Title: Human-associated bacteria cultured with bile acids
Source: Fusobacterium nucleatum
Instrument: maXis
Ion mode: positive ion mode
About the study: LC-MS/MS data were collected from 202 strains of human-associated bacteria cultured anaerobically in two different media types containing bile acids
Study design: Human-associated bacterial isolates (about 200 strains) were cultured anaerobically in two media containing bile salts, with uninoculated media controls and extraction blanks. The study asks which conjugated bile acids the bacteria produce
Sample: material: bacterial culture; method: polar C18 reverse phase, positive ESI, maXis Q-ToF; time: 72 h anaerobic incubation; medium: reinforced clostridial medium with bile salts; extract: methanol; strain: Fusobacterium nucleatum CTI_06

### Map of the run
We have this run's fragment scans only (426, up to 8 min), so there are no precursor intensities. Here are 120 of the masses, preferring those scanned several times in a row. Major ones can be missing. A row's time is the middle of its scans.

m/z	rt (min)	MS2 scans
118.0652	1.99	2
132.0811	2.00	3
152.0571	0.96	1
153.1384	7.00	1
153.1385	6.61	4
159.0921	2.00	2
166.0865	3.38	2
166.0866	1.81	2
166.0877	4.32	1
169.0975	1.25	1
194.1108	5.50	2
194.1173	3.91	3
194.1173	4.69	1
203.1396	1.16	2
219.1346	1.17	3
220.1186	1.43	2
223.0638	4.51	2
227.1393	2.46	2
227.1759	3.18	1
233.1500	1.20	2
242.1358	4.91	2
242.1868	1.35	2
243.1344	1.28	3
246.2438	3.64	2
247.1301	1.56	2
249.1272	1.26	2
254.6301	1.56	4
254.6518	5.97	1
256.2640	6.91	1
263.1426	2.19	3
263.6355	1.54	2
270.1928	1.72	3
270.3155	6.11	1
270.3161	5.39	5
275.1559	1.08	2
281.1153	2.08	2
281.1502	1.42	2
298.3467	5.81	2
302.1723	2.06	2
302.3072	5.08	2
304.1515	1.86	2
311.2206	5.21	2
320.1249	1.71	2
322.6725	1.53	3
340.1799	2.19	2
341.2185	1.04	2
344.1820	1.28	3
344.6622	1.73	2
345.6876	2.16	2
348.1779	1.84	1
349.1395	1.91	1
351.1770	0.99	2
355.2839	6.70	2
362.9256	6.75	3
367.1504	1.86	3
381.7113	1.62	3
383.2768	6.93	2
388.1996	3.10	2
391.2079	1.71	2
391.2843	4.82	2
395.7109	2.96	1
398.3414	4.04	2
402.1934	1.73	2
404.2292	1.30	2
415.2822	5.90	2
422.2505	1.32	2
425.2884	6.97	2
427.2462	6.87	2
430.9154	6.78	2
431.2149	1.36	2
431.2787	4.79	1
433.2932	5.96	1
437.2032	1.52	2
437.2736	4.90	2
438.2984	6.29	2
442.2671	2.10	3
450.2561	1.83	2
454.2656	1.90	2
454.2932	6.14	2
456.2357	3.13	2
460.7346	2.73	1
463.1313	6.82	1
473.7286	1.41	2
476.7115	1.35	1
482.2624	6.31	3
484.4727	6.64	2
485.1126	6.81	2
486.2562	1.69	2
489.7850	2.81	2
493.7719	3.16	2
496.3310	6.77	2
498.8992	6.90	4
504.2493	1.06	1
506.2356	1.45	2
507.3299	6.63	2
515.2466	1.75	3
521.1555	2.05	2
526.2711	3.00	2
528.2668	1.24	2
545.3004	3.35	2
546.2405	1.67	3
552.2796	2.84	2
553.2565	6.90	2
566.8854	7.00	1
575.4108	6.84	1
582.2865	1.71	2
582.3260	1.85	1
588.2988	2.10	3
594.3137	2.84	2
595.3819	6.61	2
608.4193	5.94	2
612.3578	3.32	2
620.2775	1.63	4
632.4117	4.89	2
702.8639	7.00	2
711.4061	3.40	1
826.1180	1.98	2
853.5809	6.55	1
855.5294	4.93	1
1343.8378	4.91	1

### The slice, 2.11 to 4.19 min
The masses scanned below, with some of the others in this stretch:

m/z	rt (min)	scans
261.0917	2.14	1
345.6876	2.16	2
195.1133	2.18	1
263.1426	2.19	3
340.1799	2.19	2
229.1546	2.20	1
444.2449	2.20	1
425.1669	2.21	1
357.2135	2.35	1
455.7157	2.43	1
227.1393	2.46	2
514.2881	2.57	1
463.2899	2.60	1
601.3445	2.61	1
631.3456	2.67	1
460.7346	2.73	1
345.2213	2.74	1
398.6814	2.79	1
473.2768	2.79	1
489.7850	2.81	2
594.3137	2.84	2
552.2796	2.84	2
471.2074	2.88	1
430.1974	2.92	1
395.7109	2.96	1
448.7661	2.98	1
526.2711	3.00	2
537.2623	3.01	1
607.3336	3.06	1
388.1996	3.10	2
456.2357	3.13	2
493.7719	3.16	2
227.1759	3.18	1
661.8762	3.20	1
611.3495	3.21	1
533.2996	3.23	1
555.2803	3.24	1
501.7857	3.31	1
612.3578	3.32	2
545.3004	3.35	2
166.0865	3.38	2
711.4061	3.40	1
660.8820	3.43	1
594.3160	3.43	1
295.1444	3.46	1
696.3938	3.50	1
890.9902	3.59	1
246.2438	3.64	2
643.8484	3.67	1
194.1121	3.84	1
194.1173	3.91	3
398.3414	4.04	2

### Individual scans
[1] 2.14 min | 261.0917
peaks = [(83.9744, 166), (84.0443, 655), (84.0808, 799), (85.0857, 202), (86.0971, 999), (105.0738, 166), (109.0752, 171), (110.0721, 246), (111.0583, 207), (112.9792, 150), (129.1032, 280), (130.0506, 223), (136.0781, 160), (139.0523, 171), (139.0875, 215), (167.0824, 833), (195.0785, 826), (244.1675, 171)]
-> Tentatively PyroGlu-Met, CSCCC(NC(=O)C1CCC(=O)N1)C(=O)O or a related isomer (C10H16N2O4S, [M+H]+). A better scan would help confirm this. Confidence 0.51.
Candidates for C10H16N2O4S [M+H]+, with the chance of each:
  PyroGlu-Met, CSCCC(NC(=O)C1CCC(=O)N1)C(=O)O, p=11%
  something else, p=89%
Peaks:
  m/z 84.0443 C4H6NO+
  m/z 84.0808 C5H10N+
  m/z 86.0971 C5H12N+
  m/z 105.0738 C5H13S+
  m/z 109.0752 C6H9N2+
  m/z 129.1032 C6H13N2O+
  m/z 130.0506 C5H8NO3+
  m/z 136.0781 C5H14NOS+
  m/z 139.0875 C7H11N2O+
  m/z 167.0824 C8H11N2O2+ loss of C2H6O2S

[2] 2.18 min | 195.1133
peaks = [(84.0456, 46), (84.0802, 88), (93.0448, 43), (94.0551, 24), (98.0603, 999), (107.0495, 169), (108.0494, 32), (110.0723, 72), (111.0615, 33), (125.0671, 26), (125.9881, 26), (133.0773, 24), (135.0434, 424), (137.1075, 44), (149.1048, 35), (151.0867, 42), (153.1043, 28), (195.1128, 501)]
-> Composition C10H15N2O2+; not identified further. Confidence 1.00.
Peaks:
  m/z 84.0802 C5H10N+
  m/z 93.0448 C5H5N2+
  m/z 98.0603 C5H8NO+ loss of C5H7NO
  m/z 107.0495 C7H7O+ loss of C3H8N2O
  m/z 135.0434 C8H7O2+ loss of C2H8N2
  m/z 137.1075 C8H13N2+ loss of C2H2O2
  m/z 151.0867 C8H11N2O+ loss of C2H4O
  m/z 195.1128 precursor

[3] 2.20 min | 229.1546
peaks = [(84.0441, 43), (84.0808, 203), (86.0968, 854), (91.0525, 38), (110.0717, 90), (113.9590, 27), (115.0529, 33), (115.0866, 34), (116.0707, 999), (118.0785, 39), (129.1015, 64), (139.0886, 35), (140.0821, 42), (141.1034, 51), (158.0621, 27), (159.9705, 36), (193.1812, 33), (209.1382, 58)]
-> C11H21N2O3+; most likely C11H20N2O3 as [M+H]+. No structure assigned. Confidence 0.94. Likely class: Carboxylic acids and derivatives.
Candidates for C11H20N2O3 [M+H]+, with the chance of each:
  H-Ile-Pro-OH, CCC(C)C(N)C(=O)N1CCCC1C(=O)O, p=17%
  Leucylproline, CC(C)CC(N)C(=O)N1CCCC1C(=O)O, p=14%
  something else, p=69%
Peaks:
  m/z 84.0441 C4H6NO+
  m/z 84.0808 C5H10N+
  m/z 86.0968 C5H12N+
  m/z 116.0707 C5H10NO2+
  m/z 129.1015 C6H13N2O+

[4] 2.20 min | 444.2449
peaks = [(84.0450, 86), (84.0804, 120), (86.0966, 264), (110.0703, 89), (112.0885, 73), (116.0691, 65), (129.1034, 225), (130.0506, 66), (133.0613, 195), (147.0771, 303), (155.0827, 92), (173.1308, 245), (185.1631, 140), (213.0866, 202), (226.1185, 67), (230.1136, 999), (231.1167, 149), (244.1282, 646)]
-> C19H34N5O7+; most likely C19H33N5O7 as [M+H]+. No structure assigned. Confidence 0.92.
Peaks:
  m/z 84.0450 C4H6NO+
  m/z 84.0804 C5H10N+
  m/z 86.0966 C5H12N+
  m/z 110.0703 C5H8N3+
  m/z 130.0506 C5H8NO3+
  m/z 133.0613 C4H9N2O3+
  m/z 147.0771 C5H11N2O3+
  m/z 213.0866 C9H13N2O4+
  m/z 226.1185 C10H16N3O3+
  m/z 230.1136 C9H16N3O4+
  m/z 244.1282 C10H18N3O4+

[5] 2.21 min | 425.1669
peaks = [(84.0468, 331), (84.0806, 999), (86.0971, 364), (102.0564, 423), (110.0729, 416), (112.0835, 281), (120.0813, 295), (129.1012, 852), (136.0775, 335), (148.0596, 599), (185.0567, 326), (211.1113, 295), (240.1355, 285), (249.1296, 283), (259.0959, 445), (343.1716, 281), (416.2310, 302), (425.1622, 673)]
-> Low-mass fragments fit 120.0813 C8H10N+, 86.0971 C5H12N+, 84.0806 C5H10N+. No confident formula. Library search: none.

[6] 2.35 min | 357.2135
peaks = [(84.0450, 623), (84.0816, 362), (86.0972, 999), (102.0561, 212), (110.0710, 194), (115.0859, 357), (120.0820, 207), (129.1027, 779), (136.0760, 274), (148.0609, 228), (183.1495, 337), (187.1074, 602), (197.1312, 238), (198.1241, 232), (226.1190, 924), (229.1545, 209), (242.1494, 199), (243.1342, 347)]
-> C16H29N4O5+; most likely C16H28N4O5 as [M+H]+. No structure assigned. Confidence 0.88.
Peaks:
  m/z 84.0450 C4H6NO+
  m/z 84.0816 C5H10N+
  m/z 86.0972 C5H12N+
  m/z 110.0710 C5H8N3+
  m/z 115.0859 C5H11N2O+
  m/z 129.1027 C6H13N2O+
  m/z 136.0760 C8H10NO+
  m/z 148.0609 C5H10NO4+
  m/z 183.1495 C10H19N2O+
  m/z 187.1074 C8H15N2O3+
  m/z 198.1241 C9H16N3O2+
  m/z 226.1190 C10H16N3O3+
  m/z 229.1545 C11H21N2O3+
  m/z 242.1494 C11H20N3O3+
  m/z 243.1342 C11H19N2O4+

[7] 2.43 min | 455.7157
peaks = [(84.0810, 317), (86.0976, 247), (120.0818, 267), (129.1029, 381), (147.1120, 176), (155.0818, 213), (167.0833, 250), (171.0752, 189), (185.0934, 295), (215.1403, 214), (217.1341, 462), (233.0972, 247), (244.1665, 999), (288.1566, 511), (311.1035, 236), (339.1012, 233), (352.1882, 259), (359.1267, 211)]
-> Low-mass fragments fit 147.1120 C6H15N2O2+, 129.1029 C6H13N2O+, 84.0810 C5H10N+. No confident formula. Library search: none.

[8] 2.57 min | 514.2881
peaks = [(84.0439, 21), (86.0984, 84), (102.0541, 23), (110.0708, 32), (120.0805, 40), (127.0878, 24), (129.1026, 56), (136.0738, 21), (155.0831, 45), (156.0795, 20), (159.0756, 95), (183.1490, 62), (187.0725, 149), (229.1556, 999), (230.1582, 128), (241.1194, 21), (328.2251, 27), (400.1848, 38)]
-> C23H40N5O8+; most likely C23H39N5O8 as [M+H]+. No structure assigned. Confidence 0.92.
Peaks:
  m/z 120.0805 C8H10N+
  m/z 129.1026 C6H13N2O+
  m/z 159.0756 C6H11N2O3+
  m/z 183.1490 C10H19N2O+
  m/z 229.1556 C11H21N2O3+

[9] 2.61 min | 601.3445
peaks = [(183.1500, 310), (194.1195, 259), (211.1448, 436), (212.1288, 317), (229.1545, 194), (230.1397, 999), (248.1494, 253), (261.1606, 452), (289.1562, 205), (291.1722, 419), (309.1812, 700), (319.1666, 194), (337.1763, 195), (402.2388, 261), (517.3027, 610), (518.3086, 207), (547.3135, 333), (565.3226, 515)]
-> C28H49N4O10+; most likely C28H48N4O10 as [M+H]+. No structure assigned. Confidence 0.74.
Peaks:
  m/z 183.1500 C10H19N2O+
  m/z 211.1448 C11H19N2O2+
  m/z 212.1288 C11H18NO3+
  m/z 229.1545 C11H21N2O3+
  m/z 230.1397 C11H20NO4+
  m/z 248.1494 C11H22NO5+
  m/z 261.1606 C15H21N2O2+
  m/z 289.1562 C16H21N2O3+
  m/z 291.1722 C19H21N3+•
  m/z 309.1812 C16H25N2O4+
  m/z 319.1666 C17H23N2O4+
  m/z 337.1763 C17H25N2O5+
  m/z 402.2388 C24H34O5+•
  m/z 547.3135 C28H43N4O7+ loss of 3 H2O
  m/z 565.3226 C28H45N4O8+ loss of 2 H2O

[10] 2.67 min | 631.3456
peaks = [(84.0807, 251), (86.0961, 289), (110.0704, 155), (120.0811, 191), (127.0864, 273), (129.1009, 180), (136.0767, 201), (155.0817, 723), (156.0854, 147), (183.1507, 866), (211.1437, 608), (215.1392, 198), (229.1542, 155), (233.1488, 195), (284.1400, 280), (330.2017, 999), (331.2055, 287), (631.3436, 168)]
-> C31H47N6O8+; most likely C31H46N6O8 as [M+H]+. No structure assigned. Confidence 0.93. Likely class: Polypeptides.
Peaks:
  m/z 84.0807 C5H10N+
  m/z 86.0961 C5H12N+
  m/z 110.0704 C5H8N3+
  m/z 120.0811 C8H10N+
  m/z 127.0864 C6H11N2O+
  m/z 155.0817 C7H11N2O2+
  m/z 211.1437 C11H19N2O2+
  m/z 215.1392 C10H19N2O3+
  m/z 229.1542 C11H21N2O3+
  m/z 233.1488 C10H21N2O4+
  m/z 284.1400 C16H18N3O2+
  m/z 330.2017 C15H28N3O5+
  m/z 631.3436 precursor

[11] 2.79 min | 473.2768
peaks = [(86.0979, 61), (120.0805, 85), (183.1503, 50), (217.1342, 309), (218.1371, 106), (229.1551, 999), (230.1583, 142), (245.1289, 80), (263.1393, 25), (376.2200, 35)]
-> C25H37N4O5+; most likely C25H36N4O5 as [M+H]+. No structure assigned. Confidence 0.98. Likely class: Polypeptides.
Candidates for C25H36N4O5 [M+H]+, with the chance of each:
  CCC(C)C(NC(=O)C1CCCN1C(=O)C(Cc1ccccc1)NC(=O)C1CCCN1)C(=O)O (in silico), p=19%
  CC(C)CC(NC(=O)C1CCCN1C(=O)C(Cc1ccccc1)NC(=O)C1CCCN1)C(=O)O (in silico), p=3%
  something else, p=78%
Peaks:
  m/z 120.0805 C8H10N+
  m/z 217.1342 C13H17N2O+
  m/z 229.1551 C11H21N2O3+
  m/z 245.1289 C14H17N2O2+

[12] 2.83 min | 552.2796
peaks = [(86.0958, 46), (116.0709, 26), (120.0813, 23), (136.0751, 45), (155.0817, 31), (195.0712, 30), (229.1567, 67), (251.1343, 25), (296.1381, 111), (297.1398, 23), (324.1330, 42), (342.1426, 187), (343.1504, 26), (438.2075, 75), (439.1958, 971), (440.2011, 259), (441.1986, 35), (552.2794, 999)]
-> C27H39N5NaO6+; most likely C27H39N5O6 as [M+Na]+. No structure assigned. Confidence 0.98. Likely class: Polypeptides.
Candidates for C27H39N5O6 [M+Na]+, with the chance of each:
  CCC(C)C(NC(=O)C1CCCN1C(=O)C(Cc1ccccc1)NC(=O)C1CCCN1C(=O)CN)C(=O)O, p=48%
  CC(C)CC(NC(=O)C1CCCN1C(=O)C(Cc1ccccc1)NC(=O)C1CCCN1C(=O)CN)C(=O)O, p=11%
  something else, p=41%
Peaks:
  m/z 86.0958 C5H12N+
  m/z 136.0751 C8H10NO+
  m/z 229.1567 C14H22NaO+
  m/z 552.2794 precursor

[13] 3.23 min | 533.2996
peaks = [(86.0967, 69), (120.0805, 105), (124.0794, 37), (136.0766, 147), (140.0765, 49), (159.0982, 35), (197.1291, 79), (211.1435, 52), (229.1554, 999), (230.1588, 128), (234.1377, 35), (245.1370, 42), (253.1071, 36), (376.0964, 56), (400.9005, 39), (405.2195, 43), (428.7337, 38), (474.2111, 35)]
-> Best ion formula, uncertain: C27H41N4O7+. A better scan would help confirm this. Confidence 0.72.
Peaks:
  m/z 86.0967 C5H12N+
  m/z 120.0805 C8H10N+
  m/z 136.0766 C8H10NO+
  m/z 197.1291 C10H17N2O2+
  m/z 211.1435 C11H19N2O2+
  m/z 229.1554 C11H21N2O3+
  m/z 405.2195 C25H29N2O3+

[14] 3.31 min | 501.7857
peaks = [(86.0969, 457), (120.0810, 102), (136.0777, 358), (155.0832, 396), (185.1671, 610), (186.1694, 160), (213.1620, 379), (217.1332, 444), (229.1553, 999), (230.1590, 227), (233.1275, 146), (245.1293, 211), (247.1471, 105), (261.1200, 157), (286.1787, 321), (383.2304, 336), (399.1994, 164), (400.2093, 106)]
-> Low-mass fragments fit 120.0810 C8H10N+, 86.0969 C5H12N+. No confident formula. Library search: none.

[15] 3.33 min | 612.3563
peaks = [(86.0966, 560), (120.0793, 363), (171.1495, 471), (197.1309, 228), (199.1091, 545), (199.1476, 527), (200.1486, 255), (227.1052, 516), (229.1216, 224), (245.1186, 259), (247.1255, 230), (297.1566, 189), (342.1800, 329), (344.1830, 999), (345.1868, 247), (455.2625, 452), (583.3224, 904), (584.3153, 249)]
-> Low-mass fragments fit 171.1495 C9H19N2O+, 86.0966 C5H12N+. No confident formula. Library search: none.

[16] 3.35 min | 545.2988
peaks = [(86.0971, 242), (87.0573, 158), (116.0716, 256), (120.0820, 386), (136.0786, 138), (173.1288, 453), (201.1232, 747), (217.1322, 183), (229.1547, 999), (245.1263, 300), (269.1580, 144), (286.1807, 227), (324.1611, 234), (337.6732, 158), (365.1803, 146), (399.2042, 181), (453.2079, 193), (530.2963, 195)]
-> Low-mass fragments fit 86.0971 C5H12N+. No confident formula. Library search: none.

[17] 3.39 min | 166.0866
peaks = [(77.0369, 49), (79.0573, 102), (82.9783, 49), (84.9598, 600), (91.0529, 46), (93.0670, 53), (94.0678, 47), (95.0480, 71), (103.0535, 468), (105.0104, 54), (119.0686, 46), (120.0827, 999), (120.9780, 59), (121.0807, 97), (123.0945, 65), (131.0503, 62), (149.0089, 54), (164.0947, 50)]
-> Best ion formula, uncertain: C9H12NO2+. A better scan would help confirm this.

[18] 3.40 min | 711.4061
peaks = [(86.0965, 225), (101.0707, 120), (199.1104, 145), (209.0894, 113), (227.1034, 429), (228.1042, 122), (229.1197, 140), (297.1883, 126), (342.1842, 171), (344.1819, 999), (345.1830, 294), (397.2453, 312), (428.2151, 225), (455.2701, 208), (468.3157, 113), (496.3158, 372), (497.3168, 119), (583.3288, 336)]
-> Low-mass fragments fit 101.0707 C4H9N2O+, 86.0965 C5H12N+. No confident formula. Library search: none.

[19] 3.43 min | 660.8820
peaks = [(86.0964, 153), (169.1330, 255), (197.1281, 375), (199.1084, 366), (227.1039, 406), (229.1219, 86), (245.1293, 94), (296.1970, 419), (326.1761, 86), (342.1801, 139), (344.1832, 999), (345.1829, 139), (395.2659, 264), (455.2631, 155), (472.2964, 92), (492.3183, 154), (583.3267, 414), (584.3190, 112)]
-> Low-mass fragments fit 86.0964 C5H12N+. No confident formula. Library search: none.

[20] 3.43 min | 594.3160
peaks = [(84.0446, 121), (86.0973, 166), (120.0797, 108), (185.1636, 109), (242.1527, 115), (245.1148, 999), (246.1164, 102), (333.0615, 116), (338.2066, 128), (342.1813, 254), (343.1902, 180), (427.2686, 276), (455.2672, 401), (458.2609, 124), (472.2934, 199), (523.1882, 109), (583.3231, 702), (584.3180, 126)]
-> Low-mass fragments fit 86.0973 C5H12N+, 84.0446 C4H6NO+. No confident formula. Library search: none.

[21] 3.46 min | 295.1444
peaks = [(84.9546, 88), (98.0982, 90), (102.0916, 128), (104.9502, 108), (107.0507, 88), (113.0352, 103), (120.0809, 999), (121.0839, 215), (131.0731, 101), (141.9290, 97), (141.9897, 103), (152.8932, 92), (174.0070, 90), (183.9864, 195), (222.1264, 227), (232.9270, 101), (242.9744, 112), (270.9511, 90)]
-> C18H19N2O2+; most likely C18H18N2O2 as [M+H]+. No structure assigned. Confidence 0.80.
Peaks:
  m/z 102.0916 C5H12NO+
  m/z 113.0352 C4H5N2O2+
  m/z 120.0809 C8H10N+
  m/z 131.0731 C9H9N+•
  m/z 222.1264 C16H16N+ loss of C2H3NO2

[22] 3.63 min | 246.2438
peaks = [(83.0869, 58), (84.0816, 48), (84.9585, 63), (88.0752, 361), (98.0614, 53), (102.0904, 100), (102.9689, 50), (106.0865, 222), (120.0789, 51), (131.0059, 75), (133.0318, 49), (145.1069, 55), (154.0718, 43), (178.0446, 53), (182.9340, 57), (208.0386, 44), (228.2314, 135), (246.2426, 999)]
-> Best ion formula, uncertain: C14H32NO2+. Confidence 0.88.
Peaks:
  m/z 84.0816 C5H10N+
  m/z 88.0752 C4H10NO+
  m/z 102.0904 C5H12NO+
  m/z 106.0865 C4H12NO2+
  m/z 228.2314 C14H30NO+ loss of H2O
  m/z 246.2426 precursor

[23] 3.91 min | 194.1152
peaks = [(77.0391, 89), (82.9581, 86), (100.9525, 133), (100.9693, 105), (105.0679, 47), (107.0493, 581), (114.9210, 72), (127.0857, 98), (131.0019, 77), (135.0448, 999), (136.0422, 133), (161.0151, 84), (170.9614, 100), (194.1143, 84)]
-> No confident formula. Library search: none.

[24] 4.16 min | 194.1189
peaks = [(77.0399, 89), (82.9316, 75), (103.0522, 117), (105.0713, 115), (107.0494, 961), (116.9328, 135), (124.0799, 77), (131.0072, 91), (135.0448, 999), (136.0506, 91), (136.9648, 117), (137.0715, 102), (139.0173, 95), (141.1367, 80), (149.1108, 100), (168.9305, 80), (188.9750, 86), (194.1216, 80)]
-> Composition C11H16NO2+; not identified further. A better scan would help confirm this. Confidence 0.96.
Candidates for C11H16NO2 [M]+, with the chance of each:
  (4-carboxyphenyl)methyl-trimethylazanium, C[N+](C)(C)Cc1ccc(C(=O)O)cc1, p=24%
  something else, p=76%
Peaks:
  m/z 107.0494 C7H7O+ loss of C4H9NO
  m/z 135.0448 C8H7O2+ loss of C3H9N

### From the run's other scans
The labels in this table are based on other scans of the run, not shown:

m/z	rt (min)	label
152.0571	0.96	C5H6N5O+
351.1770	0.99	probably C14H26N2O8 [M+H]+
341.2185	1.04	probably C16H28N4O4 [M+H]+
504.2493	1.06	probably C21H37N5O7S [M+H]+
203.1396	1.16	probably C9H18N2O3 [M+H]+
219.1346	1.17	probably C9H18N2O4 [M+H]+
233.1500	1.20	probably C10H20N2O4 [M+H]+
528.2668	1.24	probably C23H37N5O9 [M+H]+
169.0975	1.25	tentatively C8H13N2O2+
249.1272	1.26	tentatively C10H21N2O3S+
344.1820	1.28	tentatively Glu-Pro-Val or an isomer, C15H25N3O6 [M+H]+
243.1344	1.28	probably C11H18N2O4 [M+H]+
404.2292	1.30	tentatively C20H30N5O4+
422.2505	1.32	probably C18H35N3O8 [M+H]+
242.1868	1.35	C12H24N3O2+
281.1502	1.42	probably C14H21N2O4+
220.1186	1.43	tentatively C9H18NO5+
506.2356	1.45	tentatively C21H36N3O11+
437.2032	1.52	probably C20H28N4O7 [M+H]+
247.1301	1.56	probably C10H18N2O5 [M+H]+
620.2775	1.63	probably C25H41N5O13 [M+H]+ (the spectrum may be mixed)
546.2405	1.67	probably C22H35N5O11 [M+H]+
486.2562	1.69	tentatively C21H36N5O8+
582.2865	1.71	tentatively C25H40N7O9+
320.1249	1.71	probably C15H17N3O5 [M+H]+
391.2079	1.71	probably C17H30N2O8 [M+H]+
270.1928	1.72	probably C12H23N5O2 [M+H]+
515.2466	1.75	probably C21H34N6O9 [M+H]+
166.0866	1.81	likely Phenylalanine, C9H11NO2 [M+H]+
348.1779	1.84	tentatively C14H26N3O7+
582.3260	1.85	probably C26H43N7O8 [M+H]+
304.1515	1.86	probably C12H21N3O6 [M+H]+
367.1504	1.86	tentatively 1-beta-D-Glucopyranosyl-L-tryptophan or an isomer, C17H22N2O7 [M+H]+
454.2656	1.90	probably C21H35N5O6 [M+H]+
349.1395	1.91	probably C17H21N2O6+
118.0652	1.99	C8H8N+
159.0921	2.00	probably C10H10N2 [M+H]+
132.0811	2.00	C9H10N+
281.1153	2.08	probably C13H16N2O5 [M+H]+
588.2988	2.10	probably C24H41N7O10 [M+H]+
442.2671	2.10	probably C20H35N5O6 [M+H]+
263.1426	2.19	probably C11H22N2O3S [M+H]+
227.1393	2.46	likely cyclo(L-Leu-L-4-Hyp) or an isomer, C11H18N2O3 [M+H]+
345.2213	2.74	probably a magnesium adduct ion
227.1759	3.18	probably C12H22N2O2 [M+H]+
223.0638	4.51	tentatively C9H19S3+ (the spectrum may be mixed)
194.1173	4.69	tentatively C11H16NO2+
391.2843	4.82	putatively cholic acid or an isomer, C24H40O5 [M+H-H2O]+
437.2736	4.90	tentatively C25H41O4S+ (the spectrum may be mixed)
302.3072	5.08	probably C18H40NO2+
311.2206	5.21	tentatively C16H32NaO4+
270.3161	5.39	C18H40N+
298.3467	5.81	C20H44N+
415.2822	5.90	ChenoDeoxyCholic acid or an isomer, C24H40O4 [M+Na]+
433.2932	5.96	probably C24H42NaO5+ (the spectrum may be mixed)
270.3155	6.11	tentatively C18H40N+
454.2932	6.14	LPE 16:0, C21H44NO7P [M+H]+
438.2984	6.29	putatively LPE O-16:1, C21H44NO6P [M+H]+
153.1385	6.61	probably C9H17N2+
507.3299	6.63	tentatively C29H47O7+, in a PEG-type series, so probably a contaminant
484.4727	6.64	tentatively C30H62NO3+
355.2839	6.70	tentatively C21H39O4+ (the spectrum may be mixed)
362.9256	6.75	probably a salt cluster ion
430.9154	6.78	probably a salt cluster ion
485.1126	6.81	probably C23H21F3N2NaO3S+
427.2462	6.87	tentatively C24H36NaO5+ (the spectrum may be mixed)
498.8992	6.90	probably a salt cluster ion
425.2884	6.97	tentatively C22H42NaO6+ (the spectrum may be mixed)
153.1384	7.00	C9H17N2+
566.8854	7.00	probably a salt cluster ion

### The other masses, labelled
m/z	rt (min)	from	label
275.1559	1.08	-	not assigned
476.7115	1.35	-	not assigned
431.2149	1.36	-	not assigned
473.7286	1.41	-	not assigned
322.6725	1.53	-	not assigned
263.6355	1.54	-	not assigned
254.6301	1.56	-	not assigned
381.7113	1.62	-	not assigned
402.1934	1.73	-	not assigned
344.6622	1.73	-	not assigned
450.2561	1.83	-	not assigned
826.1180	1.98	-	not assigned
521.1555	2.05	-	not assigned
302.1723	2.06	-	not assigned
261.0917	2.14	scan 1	tentatively PyroGlu-Met or an isomer, C10H16N2O4S [M+H]+
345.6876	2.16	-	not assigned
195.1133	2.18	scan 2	C10H15N2O2+
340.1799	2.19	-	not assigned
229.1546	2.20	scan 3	probably C11H20N2O3 [M+H]+
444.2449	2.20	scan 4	probably C19H33N5O7 [M+H]+
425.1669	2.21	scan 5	not assigned
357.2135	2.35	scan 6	probably C16H28N4O5 [M+H]+
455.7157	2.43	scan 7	not assigned
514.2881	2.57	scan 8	probably C23H39N5O8 [M+H]+
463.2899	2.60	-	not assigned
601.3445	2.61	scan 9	probably C28H48N4O10 [M+H]+
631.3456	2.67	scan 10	probably C31H46N6O8 [M+H]+
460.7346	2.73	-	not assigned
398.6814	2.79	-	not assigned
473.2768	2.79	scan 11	probably C25H36N4O5 [M+H]+
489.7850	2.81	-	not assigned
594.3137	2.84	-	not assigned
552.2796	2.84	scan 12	probably C27H39N5O6 [M+Na]+
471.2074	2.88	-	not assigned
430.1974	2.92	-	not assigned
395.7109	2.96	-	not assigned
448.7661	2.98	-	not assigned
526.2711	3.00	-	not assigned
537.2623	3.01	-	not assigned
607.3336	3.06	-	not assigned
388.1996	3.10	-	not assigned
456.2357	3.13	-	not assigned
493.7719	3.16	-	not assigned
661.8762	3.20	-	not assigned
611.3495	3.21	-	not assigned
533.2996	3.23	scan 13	tentatively C27H41N4O7+
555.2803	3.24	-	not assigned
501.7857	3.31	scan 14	not assigned
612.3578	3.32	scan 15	not assigned
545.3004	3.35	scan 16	not assigned
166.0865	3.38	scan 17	tentatively C9H12NO2+
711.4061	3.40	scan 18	not assigned
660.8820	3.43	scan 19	not assigned
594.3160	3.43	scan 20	not assigned
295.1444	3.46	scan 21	probably C18H18N2O2 [M+H]+
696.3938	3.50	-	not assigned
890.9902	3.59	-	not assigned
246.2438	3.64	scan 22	tentatively C14H32NO2+
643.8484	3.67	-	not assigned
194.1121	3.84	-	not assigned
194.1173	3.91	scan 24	probably C11H16NO2+
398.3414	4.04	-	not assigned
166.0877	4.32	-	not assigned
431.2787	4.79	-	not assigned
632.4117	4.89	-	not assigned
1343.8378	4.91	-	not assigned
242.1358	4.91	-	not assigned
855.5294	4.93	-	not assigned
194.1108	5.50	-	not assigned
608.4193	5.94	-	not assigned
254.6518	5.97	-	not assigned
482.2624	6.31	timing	probably [M+2Na-H]+ of the molecule that gives 438.2984 (putatively LPE O-16:1)
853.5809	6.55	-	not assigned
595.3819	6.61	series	probably a PEG-type polymer or detergent, one of a series with steps of C2H4O
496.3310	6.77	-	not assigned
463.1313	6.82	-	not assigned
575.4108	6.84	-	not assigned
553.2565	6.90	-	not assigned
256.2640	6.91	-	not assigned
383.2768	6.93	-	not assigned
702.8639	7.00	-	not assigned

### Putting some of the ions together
- At 6.29 min, 2 masses probably come from one molecule, putatively LPE O-16:1 (C21H44NO6P): 438.2984 [M+H]+ and 482.2624 [M+2Na-H]+.